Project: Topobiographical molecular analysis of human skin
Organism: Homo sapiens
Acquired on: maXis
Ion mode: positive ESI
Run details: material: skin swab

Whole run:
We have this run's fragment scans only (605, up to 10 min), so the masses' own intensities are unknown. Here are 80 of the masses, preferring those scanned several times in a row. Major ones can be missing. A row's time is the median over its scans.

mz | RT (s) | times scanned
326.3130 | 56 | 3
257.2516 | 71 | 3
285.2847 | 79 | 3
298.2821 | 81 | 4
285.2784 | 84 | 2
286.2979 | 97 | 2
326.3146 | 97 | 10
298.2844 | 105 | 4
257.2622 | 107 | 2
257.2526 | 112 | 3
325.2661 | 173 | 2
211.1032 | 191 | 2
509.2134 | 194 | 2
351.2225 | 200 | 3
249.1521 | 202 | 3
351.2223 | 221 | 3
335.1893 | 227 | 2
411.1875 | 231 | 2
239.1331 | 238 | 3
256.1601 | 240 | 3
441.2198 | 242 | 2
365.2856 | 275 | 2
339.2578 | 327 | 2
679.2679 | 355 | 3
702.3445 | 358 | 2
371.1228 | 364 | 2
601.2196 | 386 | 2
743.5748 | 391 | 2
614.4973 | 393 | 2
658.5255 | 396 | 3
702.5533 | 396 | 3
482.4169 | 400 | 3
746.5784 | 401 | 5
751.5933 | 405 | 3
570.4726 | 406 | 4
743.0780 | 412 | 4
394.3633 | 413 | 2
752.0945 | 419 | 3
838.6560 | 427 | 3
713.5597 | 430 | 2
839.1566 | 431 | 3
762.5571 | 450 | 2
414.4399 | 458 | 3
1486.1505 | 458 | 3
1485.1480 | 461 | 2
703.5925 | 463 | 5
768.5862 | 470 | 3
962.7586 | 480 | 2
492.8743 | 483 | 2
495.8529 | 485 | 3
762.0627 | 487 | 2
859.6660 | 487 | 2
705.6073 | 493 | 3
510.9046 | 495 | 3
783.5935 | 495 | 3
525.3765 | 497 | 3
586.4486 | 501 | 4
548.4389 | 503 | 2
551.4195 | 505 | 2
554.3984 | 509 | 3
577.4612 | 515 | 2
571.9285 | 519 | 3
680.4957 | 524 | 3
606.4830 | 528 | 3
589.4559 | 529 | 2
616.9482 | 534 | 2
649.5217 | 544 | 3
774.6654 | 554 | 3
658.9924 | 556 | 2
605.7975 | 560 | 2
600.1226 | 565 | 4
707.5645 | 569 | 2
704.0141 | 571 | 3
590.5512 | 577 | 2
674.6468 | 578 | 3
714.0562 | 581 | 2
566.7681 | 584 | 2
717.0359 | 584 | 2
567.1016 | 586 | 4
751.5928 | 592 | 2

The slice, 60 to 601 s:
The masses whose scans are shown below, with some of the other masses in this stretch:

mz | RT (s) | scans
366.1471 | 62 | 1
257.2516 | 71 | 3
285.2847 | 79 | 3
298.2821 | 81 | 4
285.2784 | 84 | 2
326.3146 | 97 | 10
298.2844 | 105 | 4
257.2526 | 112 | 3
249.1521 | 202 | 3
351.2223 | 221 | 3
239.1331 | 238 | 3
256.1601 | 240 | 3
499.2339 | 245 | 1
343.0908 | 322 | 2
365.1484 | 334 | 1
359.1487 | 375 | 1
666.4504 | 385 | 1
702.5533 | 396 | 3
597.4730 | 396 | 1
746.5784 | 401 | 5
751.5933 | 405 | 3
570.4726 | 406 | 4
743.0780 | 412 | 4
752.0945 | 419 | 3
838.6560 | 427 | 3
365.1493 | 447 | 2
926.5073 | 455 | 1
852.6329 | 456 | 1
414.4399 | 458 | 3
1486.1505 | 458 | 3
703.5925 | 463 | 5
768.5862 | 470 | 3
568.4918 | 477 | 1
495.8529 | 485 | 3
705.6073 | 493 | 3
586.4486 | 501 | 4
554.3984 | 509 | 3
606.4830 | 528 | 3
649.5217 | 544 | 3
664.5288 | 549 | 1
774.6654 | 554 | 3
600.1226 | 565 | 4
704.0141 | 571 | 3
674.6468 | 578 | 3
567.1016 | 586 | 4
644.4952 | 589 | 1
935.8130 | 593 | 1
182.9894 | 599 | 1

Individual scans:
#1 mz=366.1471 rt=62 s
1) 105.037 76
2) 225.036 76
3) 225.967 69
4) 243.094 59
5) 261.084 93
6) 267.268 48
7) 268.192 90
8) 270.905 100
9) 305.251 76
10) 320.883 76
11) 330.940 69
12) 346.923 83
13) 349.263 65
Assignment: Ion formula probably C20H20N3O4+. This scan alone may not settle the call.

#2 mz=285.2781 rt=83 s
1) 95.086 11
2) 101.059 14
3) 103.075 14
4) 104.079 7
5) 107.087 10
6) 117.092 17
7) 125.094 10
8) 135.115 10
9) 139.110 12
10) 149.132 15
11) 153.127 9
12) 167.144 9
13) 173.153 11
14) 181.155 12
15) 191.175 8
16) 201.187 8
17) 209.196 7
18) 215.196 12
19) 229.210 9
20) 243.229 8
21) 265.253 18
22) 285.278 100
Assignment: The ion is C18H37O2+.

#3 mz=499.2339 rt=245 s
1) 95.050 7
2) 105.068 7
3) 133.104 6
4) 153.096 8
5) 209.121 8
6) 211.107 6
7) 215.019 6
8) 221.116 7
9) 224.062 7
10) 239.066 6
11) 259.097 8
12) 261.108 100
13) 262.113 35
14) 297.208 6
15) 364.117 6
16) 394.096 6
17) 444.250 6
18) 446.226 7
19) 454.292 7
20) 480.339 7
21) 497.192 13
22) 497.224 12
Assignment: Ion formula probably C26H36NaO8+. This scan alone may not settle the call. Estimated probability 0.54.
Peak formulas, by exact mass: m/z 95.050 C6H7O+; m/z 211.107 C13H16NaO+; m/z 215.019 C8H7O7+; m/z 221.116 C13H17O3+; m/z 239.066 C13H12NaO3+; m/z 259.097 C15H15O4+

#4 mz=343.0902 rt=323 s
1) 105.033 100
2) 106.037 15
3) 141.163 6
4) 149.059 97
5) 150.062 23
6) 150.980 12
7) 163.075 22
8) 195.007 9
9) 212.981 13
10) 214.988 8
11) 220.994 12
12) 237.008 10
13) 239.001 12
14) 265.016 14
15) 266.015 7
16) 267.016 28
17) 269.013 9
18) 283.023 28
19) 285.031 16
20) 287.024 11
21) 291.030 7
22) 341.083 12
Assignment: Likely calcium adduct ion: CaC14H23O5S+. Estimated probability 0.53.

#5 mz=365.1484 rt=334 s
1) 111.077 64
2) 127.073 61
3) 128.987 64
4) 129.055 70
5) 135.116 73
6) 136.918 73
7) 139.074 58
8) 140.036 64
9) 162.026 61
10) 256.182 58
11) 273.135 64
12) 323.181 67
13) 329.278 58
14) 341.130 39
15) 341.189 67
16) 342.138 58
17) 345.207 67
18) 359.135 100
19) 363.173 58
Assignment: Ion formula probably C19H22N2NaO4+. Another ion of the same compound would help confirm this.

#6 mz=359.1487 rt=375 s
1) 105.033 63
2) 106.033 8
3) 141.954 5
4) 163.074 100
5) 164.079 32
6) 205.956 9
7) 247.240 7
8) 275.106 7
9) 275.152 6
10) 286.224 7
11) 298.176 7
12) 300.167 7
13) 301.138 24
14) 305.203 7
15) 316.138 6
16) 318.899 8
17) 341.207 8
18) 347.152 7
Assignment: Ion formula probably C20H23O6+. Estimated probability 0.80.
Peak formulas, by exact mass: m/z 105.033 C7H5O+; m/z 163.074 C10H11O2+ loss of C10H12O4; m/z 275.106 C19H15O2+; m/z 301.138 C18H21O4+ loss of C2H2O2

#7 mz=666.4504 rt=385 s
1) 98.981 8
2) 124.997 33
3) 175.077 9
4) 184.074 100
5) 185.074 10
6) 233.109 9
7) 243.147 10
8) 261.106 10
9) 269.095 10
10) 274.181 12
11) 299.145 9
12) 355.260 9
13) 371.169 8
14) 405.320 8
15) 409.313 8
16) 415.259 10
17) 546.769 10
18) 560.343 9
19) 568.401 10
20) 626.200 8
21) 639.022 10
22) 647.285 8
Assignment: Ion formula probably C37H65NO7P+.
Peak formulas, by exact mass: m/z 124.997 C2H6O4P+; m/z 261.106 C8H22O7P+; m/z 274.181 C17H24NO2+; m/z 415.259 C22H40O5P+

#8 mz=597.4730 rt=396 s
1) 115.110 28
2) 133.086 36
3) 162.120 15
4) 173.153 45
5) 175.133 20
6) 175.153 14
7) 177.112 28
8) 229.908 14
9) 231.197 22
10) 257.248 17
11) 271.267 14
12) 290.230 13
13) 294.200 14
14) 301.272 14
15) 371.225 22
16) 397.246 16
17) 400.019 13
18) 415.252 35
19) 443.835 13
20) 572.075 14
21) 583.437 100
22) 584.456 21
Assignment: Ion formula probably C35H65O7+. Some main peaks are unassigned, so the spectrum may be mixed.

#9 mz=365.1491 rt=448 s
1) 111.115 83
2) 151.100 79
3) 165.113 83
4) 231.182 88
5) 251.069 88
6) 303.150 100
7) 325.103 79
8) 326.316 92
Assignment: Ion formula probably C19H22N2NaO4+. Another ion of the same compound would help confirm this.

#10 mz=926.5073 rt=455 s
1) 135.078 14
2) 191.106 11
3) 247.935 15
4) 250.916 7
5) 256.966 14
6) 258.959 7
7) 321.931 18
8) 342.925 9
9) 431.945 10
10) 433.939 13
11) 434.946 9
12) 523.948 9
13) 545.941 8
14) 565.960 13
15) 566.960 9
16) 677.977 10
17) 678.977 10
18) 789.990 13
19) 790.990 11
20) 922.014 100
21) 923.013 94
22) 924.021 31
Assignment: Ion formula probably C47H76NO17+. This scan alone may not settle the call. Some main peaks are unassigned, so the spectrum may be mixed.

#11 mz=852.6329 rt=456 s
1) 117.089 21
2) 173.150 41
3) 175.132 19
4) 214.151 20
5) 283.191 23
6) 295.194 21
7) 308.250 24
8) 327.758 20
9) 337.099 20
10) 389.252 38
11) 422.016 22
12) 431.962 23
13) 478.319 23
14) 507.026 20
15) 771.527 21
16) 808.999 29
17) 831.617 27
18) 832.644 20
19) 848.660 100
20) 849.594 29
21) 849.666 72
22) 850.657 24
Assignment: Ion formula probably C50H87NNaO8+. Another ion of the same compound would help confirm this.

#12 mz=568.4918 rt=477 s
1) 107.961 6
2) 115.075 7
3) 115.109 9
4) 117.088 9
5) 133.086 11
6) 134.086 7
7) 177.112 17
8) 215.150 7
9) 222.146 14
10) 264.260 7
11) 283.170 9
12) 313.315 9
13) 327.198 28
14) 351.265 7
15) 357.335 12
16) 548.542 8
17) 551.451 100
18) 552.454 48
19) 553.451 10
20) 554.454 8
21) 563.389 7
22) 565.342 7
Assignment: Ion formula probably C34H66NO5+. Another ion of the same compound would help confirm this.

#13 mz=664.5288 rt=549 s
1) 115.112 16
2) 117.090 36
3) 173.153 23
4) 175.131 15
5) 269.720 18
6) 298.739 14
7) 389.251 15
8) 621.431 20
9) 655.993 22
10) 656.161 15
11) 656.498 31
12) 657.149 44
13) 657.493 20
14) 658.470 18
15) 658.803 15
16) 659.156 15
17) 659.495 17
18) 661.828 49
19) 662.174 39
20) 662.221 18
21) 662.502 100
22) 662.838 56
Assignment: Ion formula probably C36H74NO9+. This scan alone may not settle the call.

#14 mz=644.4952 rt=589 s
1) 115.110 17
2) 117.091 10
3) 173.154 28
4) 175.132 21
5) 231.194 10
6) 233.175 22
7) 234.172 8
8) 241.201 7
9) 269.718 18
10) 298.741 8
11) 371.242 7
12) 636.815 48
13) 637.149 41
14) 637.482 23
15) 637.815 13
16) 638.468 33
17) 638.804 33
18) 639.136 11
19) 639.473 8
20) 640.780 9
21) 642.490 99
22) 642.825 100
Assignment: Ion formula probably C32H70NO11+.

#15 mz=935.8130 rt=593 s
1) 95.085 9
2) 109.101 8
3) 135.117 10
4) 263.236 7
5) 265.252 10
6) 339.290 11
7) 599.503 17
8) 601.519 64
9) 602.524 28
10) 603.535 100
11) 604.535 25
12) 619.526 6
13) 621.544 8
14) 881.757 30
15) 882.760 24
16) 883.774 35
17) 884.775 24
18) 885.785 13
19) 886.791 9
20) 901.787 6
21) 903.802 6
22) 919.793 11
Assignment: Ion formula probably C61H107O6+. Another ion of the same compound would help confirm this. Estimated probability 0.55.
Peak formulas, by exact mass: m/z 95.085 C7H11+; m/z 109.101 C8H13+; m/z 135.117 C10H15+; m/z 263.236 C18H31O+; m/z 265.252 C18H33O+; m/z 339.290 C21H39O3+; m/z 599.503 C39H67O4+; m/z 601.519 C39H69O4+; m/z 603.535 C39H71O4+; m/z 619.526 C39H71O5+; m/z 621.544 C39H73O5+; m/z 881.757 C57H101O6+ loss of C4H6; m/z 883.774 C57H103O6+ loss of C4H4; m/z 885.785 C57H105O6+ loss of C4H2

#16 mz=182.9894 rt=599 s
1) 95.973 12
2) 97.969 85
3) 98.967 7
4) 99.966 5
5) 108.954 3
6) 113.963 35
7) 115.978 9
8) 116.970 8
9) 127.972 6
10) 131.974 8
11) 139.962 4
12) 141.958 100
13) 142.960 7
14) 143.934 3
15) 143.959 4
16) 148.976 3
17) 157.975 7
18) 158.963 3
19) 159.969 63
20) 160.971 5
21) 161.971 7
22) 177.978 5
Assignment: Reads as inorganic or metal-containing ion. Estimated probability 0.80.

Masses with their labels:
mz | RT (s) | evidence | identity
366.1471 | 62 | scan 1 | tentatively C20H20N3O4+
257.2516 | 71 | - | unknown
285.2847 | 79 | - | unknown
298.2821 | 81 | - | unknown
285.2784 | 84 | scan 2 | probably C18H37O2+
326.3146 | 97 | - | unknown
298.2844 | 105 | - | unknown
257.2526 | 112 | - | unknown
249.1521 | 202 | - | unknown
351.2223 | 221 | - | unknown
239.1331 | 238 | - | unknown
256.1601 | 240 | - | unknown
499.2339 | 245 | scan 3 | tentatively C26H36NaO8+
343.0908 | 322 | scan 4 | probably a calcium adduct ion
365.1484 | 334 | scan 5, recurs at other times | tentatively C19H22N2NaO4+ (perhaps background, or a peak's tail)
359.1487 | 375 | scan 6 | tentatively C20H23O6+
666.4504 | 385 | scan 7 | tentatively C37H65NO7P+
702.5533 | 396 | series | likely a PEG-type polymer or detergent, in a series with steps of C2H4O
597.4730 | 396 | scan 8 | tentatively C35H65O7+ (the spectrum may be mixed)
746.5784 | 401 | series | likely a PEG-type polymer or detergent, in a series with steps of C2H4O
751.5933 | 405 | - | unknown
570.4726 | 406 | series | likely a PEG-type polymer or detergent, in a series with steps of C2H4O
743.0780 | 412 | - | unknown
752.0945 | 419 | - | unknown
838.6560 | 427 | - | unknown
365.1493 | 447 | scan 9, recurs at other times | tentatively C19H22N2NaO4+ (perhaps background, or a peak's tail)
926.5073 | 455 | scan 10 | tentatively C47H76NO17+ (the spectrum may be mixed)
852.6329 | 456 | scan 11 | tentatively C50H87NNaO8+
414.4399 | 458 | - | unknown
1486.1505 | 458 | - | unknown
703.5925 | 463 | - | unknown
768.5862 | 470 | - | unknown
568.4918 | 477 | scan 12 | tentatively C34H66NO5+
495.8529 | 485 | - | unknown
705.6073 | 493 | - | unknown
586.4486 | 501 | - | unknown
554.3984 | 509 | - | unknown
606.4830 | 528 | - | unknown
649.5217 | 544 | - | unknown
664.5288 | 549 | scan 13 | tentatively C36H74NO9+
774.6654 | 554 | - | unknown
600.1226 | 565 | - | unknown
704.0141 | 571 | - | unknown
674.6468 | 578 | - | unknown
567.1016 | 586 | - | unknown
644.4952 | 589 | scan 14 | tentatively C32H70NO11+
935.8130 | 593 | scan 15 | tentatively C61H107O6+
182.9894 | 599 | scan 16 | probably an inorganic or metal-containing ion